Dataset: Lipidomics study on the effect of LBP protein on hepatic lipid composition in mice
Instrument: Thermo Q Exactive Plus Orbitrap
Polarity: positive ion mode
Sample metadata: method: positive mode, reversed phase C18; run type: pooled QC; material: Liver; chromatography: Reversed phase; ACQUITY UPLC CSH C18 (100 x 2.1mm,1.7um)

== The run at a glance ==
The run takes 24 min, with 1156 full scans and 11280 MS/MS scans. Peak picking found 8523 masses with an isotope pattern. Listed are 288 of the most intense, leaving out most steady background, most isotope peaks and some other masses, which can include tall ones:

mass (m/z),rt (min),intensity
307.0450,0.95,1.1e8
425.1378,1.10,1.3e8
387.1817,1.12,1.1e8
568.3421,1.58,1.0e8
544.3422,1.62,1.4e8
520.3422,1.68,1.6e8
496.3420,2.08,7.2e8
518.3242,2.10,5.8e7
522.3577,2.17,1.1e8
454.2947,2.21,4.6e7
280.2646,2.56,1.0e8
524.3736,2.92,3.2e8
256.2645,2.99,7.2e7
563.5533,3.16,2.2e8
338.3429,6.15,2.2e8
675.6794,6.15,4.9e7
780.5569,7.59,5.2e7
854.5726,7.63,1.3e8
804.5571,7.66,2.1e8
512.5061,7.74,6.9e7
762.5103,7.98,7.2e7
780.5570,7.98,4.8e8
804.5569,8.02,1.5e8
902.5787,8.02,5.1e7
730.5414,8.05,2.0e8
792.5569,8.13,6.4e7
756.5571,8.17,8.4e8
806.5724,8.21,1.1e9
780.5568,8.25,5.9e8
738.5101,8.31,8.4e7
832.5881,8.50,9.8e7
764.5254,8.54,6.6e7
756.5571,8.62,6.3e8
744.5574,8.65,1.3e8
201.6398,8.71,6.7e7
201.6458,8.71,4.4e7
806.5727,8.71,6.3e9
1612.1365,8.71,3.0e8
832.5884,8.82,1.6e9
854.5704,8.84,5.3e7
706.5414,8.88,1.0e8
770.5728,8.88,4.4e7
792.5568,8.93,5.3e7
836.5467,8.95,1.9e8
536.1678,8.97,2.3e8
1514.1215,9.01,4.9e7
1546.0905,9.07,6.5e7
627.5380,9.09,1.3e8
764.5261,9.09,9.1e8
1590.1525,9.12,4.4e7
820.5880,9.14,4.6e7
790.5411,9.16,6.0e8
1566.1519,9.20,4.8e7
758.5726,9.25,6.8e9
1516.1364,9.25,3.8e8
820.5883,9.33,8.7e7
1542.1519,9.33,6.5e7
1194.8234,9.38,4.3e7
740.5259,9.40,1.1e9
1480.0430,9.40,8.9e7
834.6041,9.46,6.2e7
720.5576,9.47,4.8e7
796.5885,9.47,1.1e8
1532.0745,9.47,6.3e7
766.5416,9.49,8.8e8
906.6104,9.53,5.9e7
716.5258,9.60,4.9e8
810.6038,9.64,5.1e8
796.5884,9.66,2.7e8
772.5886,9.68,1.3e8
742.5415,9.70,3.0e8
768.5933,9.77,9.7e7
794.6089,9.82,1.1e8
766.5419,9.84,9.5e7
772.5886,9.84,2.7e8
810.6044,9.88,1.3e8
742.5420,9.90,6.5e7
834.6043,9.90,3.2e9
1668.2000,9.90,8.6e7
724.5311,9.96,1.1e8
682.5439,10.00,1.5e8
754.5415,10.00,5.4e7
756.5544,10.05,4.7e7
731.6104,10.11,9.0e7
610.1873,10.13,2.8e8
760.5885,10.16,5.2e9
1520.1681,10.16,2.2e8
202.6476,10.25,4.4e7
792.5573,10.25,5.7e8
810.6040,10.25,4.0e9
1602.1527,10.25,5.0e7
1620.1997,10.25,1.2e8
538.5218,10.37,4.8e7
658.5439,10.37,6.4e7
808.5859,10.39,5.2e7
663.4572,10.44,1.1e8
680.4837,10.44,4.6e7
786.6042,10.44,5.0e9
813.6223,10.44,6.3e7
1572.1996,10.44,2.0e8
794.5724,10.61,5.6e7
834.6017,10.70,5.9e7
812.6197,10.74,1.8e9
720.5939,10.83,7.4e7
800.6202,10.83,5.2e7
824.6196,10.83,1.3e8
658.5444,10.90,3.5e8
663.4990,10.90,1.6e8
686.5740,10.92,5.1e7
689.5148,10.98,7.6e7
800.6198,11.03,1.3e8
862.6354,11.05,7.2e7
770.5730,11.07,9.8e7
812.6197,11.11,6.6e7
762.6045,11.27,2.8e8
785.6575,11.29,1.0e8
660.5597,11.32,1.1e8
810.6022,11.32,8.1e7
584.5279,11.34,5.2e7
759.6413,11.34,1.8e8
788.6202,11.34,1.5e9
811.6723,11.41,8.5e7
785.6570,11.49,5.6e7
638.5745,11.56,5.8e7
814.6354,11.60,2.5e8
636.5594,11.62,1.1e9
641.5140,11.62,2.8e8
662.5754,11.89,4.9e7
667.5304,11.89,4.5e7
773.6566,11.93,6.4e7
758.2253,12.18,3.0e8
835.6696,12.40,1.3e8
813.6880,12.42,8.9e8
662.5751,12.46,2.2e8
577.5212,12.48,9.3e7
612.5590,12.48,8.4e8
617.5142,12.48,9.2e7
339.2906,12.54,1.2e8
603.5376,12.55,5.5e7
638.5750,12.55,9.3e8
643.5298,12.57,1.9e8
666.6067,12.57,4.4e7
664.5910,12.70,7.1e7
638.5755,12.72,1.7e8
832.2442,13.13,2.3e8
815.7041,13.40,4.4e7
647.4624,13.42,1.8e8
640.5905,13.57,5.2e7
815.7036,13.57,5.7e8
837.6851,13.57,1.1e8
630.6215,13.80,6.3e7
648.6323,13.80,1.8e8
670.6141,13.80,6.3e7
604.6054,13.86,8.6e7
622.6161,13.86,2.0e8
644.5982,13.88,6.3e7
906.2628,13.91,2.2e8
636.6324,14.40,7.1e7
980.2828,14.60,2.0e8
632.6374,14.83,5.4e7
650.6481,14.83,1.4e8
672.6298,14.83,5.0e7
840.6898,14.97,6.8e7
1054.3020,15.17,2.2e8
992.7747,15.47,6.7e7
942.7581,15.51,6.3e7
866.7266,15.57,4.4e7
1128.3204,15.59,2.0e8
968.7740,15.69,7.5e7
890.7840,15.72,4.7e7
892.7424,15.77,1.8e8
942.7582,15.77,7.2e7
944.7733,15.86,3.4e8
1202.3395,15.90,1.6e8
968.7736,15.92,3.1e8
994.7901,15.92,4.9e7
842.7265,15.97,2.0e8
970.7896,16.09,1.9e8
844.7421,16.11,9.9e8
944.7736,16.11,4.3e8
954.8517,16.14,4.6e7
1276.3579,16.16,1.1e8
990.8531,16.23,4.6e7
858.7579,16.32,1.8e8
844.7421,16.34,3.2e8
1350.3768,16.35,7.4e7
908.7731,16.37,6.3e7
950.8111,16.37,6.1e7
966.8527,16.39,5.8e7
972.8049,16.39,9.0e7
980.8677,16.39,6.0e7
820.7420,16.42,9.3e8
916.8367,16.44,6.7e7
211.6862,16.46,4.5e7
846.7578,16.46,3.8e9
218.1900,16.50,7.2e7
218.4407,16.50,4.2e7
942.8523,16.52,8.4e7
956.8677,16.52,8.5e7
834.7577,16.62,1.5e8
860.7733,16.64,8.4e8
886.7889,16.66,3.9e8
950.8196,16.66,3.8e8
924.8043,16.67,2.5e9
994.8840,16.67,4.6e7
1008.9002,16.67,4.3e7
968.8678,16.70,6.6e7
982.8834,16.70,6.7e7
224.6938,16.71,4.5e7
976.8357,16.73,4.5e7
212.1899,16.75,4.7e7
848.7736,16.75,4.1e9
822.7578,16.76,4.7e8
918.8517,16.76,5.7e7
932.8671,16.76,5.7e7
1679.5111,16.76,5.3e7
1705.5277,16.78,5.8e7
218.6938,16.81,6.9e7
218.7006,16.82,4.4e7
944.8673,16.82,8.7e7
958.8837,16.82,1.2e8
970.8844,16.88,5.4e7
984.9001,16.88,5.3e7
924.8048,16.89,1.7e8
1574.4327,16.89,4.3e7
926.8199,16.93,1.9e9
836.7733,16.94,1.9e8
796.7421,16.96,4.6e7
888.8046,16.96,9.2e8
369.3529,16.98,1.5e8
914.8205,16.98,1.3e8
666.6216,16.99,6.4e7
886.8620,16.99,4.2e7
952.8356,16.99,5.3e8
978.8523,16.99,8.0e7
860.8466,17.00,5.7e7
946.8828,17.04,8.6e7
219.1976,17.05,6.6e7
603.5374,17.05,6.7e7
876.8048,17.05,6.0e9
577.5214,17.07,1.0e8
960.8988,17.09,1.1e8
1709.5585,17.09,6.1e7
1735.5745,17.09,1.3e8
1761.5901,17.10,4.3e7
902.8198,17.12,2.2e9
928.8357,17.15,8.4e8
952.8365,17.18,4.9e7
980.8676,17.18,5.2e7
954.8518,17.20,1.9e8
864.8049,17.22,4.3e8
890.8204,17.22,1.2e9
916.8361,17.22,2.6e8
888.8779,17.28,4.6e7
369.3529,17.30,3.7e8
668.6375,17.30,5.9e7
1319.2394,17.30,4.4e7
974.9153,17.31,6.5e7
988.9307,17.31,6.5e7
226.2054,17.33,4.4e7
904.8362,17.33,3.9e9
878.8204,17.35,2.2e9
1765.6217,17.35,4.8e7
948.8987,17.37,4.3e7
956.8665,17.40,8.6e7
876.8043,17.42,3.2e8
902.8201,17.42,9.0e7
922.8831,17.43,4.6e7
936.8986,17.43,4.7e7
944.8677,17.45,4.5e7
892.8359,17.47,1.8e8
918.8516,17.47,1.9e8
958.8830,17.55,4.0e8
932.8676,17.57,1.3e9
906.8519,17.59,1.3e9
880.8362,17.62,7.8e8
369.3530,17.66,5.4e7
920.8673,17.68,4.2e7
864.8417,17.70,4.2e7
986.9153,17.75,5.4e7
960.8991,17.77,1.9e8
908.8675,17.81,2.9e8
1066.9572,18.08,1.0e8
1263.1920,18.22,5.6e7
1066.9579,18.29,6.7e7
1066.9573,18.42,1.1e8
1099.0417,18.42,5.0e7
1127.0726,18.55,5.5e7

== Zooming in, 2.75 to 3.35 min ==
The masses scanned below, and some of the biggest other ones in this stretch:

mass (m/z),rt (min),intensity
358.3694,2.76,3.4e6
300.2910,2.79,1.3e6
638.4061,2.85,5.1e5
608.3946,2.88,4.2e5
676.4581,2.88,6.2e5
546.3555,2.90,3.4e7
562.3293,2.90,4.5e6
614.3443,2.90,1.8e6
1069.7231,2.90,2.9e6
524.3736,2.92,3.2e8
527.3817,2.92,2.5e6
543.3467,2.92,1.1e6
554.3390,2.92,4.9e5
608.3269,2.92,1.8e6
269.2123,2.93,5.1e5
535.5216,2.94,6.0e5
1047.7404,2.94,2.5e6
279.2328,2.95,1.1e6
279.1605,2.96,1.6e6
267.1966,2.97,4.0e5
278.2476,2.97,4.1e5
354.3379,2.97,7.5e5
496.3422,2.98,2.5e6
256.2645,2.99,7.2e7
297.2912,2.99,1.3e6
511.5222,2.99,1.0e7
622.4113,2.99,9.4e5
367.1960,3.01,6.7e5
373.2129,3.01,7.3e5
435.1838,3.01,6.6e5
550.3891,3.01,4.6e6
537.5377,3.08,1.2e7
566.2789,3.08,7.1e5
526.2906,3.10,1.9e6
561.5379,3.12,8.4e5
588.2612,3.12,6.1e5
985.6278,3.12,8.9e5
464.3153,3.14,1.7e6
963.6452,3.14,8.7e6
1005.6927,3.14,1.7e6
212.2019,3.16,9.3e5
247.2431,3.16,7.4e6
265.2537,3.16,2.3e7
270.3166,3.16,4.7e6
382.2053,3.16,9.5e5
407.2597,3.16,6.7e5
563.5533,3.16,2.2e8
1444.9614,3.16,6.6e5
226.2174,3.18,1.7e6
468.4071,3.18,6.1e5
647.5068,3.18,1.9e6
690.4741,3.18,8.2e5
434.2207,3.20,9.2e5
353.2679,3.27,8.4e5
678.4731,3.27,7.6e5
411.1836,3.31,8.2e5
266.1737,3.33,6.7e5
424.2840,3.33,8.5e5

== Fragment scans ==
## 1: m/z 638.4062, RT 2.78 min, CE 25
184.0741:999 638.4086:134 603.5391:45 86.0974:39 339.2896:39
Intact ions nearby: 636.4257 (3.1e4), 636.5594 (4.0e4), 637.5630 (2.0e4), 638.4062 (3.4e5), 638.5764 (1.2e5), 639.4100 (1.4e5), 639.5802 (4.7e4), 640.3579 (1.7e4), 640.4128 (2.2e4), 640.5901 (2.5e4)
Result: Tentatively the lipid PC 23:1;O2 (C31H60NO10P, [M+H]+).
Assigned peaks: 184.0741 = C5H15NO4P+; 638.4086 = C31H61NO10P+ precursor

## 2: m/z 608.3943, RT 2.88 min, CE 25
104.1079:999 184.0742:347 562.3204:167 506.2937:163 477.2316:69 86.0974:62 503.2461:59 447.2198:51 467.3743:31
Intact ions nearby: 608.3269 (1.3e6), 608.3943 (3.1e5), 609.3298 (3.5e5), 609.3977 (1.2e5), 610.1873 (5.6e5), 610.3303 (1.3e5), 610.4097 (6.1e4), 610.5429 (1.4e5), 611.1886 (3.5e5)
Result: Tentative formulas, best first: C30H59NO9P+ 0.62. Top candidate: [M+H]+ of C30H58NO9P. Under C30H59NO9P+: assigned product ions: 506.2937 C24H45NO8P+, 184.0742 C5H15NO4P+, 104.1079 C5H14NO+, 86.0974 C5H12N+. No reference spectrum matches. The spectrum may be mixed.

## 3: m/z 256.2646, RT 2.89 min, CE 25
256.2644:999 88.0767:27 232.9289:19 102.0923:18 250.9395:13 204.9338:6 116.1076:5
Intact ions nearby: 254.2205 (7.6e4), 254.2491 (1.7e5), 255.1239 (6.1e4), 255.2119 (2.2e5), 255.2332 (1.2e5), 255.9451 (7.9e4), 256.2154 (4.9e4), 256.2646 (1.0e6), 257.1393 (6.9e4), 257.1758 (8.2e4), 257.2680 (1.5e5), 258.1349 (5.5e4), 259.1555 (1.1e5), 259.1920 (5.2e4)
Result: Likely formula C16H33NO ([M+H]+, ion C16H34NO+).
Assigned peaks: 88.0767 = C4H10NO+ loss of C12H24; 102.0923 = C5H12NO+ loss of C11H22; 116.1076 = C6H14NO+ loss of C10H20; 256.2644 = C16H34NO+ precursor

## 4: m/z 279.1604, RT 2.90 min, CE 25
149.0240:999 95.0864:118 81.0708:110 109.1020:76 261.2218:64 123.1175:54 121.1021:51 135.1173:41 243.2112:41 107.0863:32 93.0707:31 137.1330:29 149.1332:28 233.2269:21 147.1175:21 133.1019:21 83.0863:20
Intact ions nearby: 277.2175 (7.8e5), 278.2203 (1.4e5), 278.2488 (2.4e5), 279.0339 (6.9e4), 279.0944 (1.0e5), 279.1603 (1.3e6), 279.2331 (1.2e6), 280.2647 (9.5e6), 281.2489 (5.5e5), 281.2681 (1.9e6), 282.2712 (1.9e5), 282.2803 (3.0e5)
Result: Likely formula C16H22O4 ([M+H]+, ion C16H23O4+). Class: Benzene and substituted derivatives. The spectrum may be mixed.
Assigned peaks: 81.0708 = C6H9+ loss of C10H14O4; 95.0864 = C7H11+ loss of C9H12O4; 109.1020 = C8H13+ loss of C8H10O4; 123.1175 = C9H15+ loss of C7H8O4; 135.1173 = C10H15+ loss of C6H8O4; 149.0240 = C8H5O3+ loss of C8H18O

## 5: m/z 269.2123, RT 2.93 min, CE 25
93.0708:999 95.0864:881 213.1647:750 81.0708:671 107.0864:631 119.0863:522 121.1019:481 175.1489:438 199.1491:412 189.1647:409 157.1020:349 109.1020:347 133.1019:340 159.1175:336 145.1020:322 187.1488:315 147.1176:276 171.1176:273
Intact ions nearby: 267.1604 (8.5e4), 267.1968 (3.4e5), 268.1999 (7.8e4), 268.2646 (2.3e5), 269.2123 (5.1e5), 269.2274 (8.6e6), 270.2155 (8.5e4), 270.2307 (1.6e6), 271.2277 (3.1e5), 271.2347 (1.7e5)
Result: Ion formula probably C16H29O3+. The spectrum may be mixed.
Assigned peaks: 81.0708 = C6H9+ loss of C10H20O3; 93.0708 = C7H9+ loss of C9H20O3; 95.0864 = C7H11+ loss of C9H18O3; 107.0864 = C8H11+ loss of C8H18O3; 109.1020 = C8H13+ loss of C8H16O3; 119.0863 = C9H11+; 133.1019 = C10H13+; 145.1020 = C11H13+; 147.1176 = C11H15+; 171.1176 = C13H15+; 175.1489 = C13H19+; 187.1488 = C14H19+; 189.1647 = C14H21+; 199.1491 = C15H19+

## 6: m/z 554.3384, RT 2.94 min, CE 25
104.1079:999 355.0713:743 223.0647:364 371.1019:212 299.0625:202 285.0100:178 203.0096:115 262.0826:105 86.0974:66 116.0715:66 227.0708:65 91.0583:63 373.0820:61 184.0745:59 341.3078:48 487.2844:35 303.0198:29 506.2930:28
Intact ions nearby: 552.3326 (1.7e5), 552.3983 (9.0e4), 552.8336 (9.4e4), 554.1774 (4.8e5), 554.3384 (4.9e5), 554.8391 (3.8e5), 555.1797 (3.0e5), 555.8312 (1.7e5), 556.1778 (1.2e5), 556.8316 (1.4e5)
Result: Reads as siloxane background ion.

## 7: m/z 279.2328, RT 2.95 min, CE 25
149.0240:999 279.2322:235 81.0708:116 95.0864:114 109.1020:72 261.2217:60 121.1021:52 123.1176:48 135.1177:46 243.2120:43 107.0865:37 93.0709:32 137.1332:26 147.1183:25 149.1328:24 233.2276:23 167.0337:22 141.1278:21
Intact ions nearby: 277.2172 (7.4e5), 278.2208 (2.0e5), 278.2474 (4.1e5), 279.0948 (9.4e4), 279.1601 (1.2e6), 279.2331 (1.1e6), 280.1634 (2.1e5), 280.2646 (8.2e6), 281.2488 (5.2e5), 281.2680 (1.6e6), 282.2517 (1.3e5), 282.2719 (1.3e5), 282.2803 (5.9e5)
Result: The ion is C18H31O2+. Much of the strong signal is not assigned to this ion. The spectrum may be mixed.

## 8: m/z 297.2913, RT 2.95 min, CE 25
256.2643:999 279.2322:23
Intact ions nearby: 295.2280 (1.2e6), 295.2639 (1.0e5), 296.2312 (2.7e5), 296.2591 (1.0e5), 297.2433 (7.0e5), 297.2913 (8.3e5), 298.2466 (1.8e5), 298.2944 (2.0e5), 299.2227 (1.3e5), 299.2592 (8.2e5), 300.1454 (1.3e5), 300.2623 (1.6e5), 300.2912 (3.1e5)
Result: The ion is C18H37N2O+. Another ion of the same compound would help confirm this.

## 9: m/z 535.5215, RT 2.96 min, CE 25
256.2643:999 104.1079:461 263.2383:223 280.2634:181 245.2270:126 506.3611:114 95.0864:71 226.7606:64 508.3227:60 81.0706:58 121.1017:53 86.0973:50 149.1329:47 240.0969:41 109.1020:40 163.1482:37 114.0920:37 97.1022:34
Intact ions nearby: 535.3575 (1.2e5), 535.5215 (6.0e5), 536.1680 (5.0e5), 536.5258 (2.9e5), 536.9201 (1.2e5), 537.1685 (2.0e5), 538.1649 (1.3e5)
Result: Fragments with one fitting formula: 104.1079 C5H14NO+, 95.0864 C7H11+, 81.0706 C6H9+. Commonly read as 104.1079 (choline), though other structures fit. No formula scored well. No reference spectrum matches.

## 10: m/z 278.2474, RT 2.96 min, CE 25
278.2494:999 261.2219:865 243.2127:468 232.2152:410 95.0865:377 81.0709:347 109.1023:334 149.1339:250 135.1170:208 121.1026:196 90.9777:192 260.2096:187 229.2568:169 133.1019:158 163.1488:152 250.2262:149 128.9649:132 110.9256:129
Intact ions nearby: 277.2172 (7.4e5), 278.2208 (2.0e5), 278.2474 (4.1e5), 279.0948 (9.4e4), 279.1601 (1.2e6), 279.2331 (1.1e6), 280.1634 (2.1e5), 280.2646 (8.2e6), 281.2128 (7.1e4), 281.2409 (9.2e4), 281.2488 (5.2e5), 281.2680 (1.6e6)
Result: Tentatively Palmitamide, CCCCCCCCCCCCCCCC(N)=O or a related isomer (C16H33NO, [M+Na]+). Another ion of the same compound would help confirm this.
Assigned peaks: 81.0709 = C6H9+; 95.0865 = C7H11+; 109.1023 = C8H13+; 135.1170 = C10H15+; 149.1339 = C11H17+; 261.2219 = C16H30NaO+ loss of NH3; 278.2494 = C16H33NNaO+ precursor

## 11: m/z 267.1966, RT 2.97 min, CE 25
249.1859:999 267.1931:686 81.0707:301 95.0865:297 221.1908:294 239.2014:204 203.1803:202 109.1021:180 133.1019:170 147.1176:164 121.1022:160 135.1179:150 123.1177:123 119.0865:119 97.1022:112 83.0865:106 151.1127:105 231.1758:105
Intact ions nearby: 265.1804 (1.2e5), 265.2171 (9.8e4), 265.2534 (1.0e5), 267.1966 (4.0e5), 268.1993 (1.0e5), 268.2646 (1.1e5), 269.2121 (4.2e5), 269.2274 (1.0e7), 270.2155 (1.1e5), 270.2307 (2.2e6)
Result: Neutral losses: H2O to 249.1859, CO to 239.2014, CH2O2 to 221.1908, CH2O2 + H2O to 203.1803. Fragments with one fitting formula: 151.1127 C10H15O+, 147.1176 C11H15+, 135.1179 C10H15+, 133.1019 C10H13+, 123.1177 C9H15+, 119.0865 C9H11+, 109.1021 C8H13+, 97.1022 C7H13+, 95.0865 C7H11+, 83.0865 C6H11+, 81.0707 C6H9+. No formula scored well. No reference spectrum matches.

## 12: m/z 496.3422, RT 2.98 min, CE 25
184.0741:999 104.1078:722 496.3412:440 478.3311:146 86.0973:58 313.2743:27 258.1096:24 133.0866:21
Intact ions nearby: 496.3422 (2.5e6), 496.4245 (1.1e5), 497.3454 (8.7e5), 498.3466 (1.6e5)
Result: lysophosphatidylcholine; LPC 16:0; C24H50NO7P; [M+H]+.
Assigned peaks: 86.0973 = C5H12N+; 104.1078 = C5H14NO+; 184.0741 = C5H15NO4P+; 496.3412 = C24H51NO7P+ precursor

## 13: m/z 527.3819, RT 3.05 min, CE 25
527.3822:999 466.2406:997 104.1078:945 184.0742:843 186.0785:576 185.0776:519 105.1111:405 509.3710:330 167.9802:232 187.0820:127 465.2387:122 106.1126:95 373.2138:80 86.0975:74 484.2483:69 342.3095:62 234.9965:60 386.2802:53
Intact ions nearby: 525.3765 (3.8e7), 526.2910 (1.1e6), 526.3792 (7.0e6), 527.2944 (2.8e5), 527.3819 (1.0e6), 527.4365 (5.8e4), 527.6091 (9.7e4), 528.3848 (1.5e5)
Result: Fragments with one fitting formula: 104.1078 C5H14NO+, 86.0975 C5H12N+. Commonly read as 104.1078 (choline), though other structures fit. No formula scored well. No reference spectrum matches.

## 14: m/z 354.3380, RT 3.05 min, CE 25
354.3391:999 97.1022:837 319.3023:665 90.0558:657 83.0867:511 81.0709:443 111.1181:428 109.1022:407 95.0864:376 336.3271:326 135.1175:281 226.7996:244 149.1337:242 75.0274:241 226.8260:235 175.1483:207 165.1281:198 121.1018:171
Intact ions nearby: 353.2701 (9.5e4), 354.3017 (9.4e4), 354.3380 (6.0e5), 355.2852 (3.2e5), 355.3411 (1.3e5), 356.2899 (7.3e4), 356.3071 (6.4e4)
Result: The ion is C22H44NO2+.
Assigned peaks: 81.0709 = C6H9+; 83.0867 = C6H11+; 90.0558 = C3H8NO2+; 95.0864 = C7H11+; 97.1022 = C7H13+; 109.1022 = C8H13+; 111.1181 = C8H15+; 135.1175 = C10H15+; 149.1337 = C11H17+; 165.1281 = C11H17O+; 319.3023 = C22H39O+ loss of H2O + NH3; 354.3391 = C22H44NO2+ precursor

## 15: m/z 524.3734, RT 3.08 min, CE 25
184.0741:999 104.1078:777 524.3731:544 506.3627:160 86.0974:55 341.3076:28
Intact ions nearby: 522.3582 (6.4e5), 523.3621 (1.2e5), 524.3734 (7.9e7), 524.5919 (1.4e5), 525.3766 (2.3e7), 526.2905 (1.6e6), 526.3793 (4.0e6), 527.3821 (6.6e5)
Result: Lipid: LPC 18:0 (C26H54NO7P, [M+H]+).
Assigned peaks: 86.0974 = C5H12N+; 104.1078 = C5H14NO+; 184.0741 = C5H15NO4P+; 506.3627 = C26H53NO6P+ loss of H2O; 524.3731 = C26H55NO7P+ precursor

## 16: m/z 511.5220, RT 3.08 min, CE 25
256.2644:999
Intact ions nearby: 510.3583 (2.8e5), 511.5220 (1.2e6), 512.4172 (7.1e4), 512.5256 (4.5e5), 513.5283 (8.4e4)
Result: Appears at about the same time as scan 10, and the two masses fit one molecule, C16H33NO, as [M+Na]+ there and [2M+H]+ here. So this ion is probably C32H67N2O2+.

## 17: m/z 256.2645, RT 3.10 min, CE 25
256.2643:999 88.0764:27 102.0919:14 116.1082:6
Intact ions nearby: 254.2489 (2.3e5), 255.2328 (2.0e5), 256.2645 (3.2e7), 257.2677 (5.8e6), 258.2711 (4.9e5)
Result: The ion is C16H34NO+. Possibly formed in the source.
Assigned peaks: 88.0764 = C4H10NO+ loss of C12H24; 102.0919 = C5H12NO+ loss of C11H22; 116.1082 = C6H14NO+ loss of C10H20; 256.2643 = C16H34NO+ precursor

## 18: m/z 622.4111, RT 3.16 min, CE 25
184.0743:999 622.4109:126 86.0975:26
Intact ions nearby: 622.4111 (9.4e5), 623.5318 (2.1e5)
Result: Likely formula C31H61NO9P ([M]+, ion C31H61NO9P+).
Assigned peaks: 184.0743 = C5H15NO4P+; 622.4109 = C31H61NO9P+ precursor

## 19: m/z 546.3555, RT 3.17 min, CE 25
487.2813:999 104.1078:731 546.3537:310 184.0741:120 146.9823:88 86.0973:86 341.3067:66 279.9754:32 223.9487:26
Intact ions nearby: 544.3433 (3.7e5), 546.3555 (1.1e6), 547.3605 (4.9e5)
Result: Elutes with scan 15, and together they fit one molecule, C26H54NO7P, as [M+H]+ there and [M+Na]+ here. Lipid LPC 18:0 (C26H54NO7P, [M+Na]+), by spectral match.
Assigned peaks: 104.1078 = C5H14NO+; 146.9823 = C2H5NaO4P+; 341.3067 = C21H41O3+; 546.3537 = C26H54NNaO7P+ precursor

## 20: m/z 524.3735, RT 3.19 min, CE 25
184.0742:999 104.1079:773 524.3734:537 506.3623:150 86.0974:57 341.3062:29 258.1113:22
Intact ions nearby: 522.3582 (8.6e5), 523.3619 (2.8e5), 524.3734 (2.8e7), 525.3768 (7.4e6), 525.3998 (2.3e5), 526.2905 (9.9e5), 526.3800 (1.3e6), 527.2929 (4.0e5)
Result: [M+H]+ of LPC 18:0, C26H54NO7P (rule-based lipid annotation). Branching and the place of the chain on the backbone are not determined.
Assigned peaks: 86.0974 = C5H12N+; 104.1079 = C5H14NO+; 184.0742 = C5H15NO4P+; 524.3734 = C26H55NO7P+ precursor

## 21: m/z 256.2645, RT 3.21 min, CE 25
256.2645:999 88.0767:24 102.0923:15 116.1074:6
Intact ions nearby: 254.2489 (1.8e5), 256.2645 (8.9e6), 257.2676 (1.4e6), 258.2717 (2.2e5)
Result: The ion is C16H34NO+. Class: Fatty Acyls. Possibly formed in the source.
Assigned peaks: 88.0767 = C4H10NO+ loss of C12H24; 102.0923 = C5H12NO+ loss of C11H22; 116.1074 = C6H14NO+ loss of C10H20; 256.2645 = C16H34NO+ precursor

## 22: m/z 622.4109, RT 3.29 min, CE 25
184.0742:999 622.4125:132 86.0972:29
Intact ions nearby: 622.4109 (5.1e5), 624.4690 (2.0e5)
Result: Likely formula C31H61NO9P ([M]+, ion C31H61NO9P+). Class: Glycerophospholipids.
Assigned peaks: 184.0742 = C5H15NO4P+; 622.4125 = C31H61NO9P+ precursor

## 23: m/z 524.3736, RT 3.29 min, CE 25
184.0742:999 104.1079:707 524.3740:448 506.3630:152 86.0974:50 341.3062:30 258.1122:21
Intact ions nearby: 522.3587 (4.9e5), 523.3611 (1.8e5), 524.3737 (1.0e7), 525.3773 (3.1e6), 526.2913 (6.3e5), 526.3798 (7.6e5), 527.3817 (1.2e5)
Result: LPC 18:0, C26H54NO7P, [M+H]+; lysophosphatidylcholine by its class-specific fragments.
Assigned peaks: 86.0974 = C5H12N+; 104.1079 = C5H14NO+; 184.0742 = C5H15NO4P+; 506.3630 = C26H53NO6P+ loss of H2O; 524.3740 = C26H55NO7P+ precursor

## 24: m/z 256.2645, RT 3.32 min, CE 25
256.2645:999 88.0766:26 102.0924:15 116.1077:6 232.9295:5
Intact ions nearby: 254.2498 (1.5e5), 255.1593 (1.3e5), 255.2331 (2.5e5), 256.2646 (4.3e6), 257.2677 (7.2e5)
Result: The ion is C16H34NO+. Possibly formed in the source.
Assigned peaks: 88.0766 = C4H10NO+ loss of C12H24; 102.0924 = C5H12NO+ loss of C11H22; 116.1077 = C6H14NO+ loss of C10H20; 256.2645 = C16H34NO+ precursor

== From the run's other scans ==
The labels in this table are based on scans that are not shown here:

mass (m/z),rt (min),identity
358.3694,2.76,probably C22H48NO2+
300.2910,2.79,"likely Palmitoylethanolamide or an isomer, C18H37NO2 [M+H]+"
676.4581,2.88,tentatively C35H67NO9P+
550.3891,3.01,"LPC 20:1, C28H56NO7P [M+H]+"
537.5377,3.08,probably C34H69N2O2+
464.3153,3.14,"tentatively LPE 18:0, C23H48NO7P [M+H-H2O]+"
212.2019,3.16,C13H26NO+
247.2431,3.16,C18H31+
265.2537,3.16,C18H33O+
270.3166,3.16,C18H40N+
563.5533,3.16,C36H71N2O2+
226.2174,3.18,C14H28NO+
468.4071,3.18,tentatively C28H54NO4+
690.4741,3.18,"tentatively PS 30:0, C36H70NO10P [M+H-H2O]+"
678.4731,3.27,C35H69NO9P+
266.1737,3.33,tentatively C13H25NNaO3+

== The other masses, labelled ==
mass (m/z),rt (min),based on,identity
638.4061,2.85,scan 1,"tentatively PC 23:1;O2, C31H60NO10P [M+H]+"
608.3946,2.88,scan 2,unlabelled
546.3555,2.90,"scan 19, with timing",probably [M+Na]+ of the molecule that gives 524.3736 (LPC 18:0)
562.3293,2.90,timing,probably [M+K]+ of the molecule that gives 524.3736 (LPC 18:0)
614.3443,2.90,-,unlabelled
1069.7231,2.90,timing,probably [2M+Na]+ of the molecule that gives 524.3736 (LPC 18:0)
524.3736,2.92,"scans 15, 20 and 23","LPC 18:0, C26H54NO7P [M+H]+"
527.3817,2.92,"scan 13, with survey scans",probably an isotope peak of 524.3736
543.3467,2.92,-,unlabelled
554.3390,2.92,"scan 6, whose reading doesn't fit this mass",unlabelled
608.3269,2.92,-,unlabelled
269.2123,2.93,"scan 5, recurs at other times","tentatively C16H29O3+ (the spectrum may be mixed) (perhaps background, or a peak's tail)"
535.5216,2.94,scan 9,unlabelled
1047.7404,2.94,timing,probably [2M+H]+ of the molecule that gives 524.3736 (LPC 18:0)
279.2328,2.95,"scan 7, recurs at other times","probably C18H31O2+ (the spectrum may be mixed) (perhaps background, or a peak's tail)"
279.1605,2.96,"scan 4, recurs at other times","probably C16H22O4 [M+H]+ (the spectrum may be mixed) (perhaps background, or a peak's tail)"
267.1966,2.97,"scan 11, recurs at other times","unlabelled (perhaps background, or a peak's tail)"
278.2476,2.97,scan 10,"tentatively Palmitamide or an isomer, C16H33NO [M+Na]+, usually a lab contaminant"
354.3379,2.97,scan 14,C22H44NO2+
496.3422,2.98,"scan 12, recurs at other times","LPC 16:0, C24H50NO7P [M+H]+ (perhaps background, or a peak's tail)"
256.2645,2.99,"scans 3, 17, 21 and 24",probably C16H33NO [M+H]+
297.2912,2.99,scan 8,probably C18H37N2O+
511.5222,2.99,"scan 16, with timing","probably [2M+H]+ of the molecule that gives 278.2476 (tentatively Palmitamide or an isomer), usually a lab contaminant"
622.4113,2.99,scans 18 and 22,probably C31H61NO9P [M]+
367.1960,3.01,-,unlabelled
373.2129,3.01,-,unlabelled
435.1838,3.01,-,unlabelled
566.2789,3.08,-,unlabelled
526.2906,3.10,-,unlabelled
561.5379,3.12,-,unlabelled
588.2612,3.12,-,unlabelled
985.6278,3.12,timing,probably [2M+Na]+ of the molecule that gives 464.3153 (tentatively LPE 18:0)
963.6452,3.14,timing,probably [2M+H]+ of the molecule that gives 464.3153 (tentatively LPE 18:0)
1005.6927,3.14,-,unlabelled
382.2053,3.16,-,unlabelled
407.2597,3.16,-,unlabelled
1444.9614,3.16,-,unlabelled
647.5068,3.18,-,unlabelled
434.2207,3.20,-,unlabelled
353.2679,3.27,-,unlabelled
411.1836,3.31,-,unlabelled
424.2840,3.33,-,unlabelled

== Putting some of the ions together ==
- At 2.92 min, 5 masses probably come from one molecule, LPC 18:0 (C26H54NO7P): 524.3736 [M+H]+, 546.3555 [M+Na]+, 562.3293 [M+K]+, 1047.7404 [2M+H]+ and 1069.7231 [2M+Na]+.
- At 2.97 min, 2 masses probably come from one molecule, tentatively Palmitamide or an isomer (C16H33NO), usually a lab contaminant: 278.2476 [M+Na]+ and 511.5222 [2M+H]+.
- At 3.14 min, 3 masses probably come from one molecule, tentatively LPE 18:0 (C23H48NO7P): 464.3153 [M+H-H2O]+, 963.6452 [2M+H]+ and 985.6278 [2M+Na]+.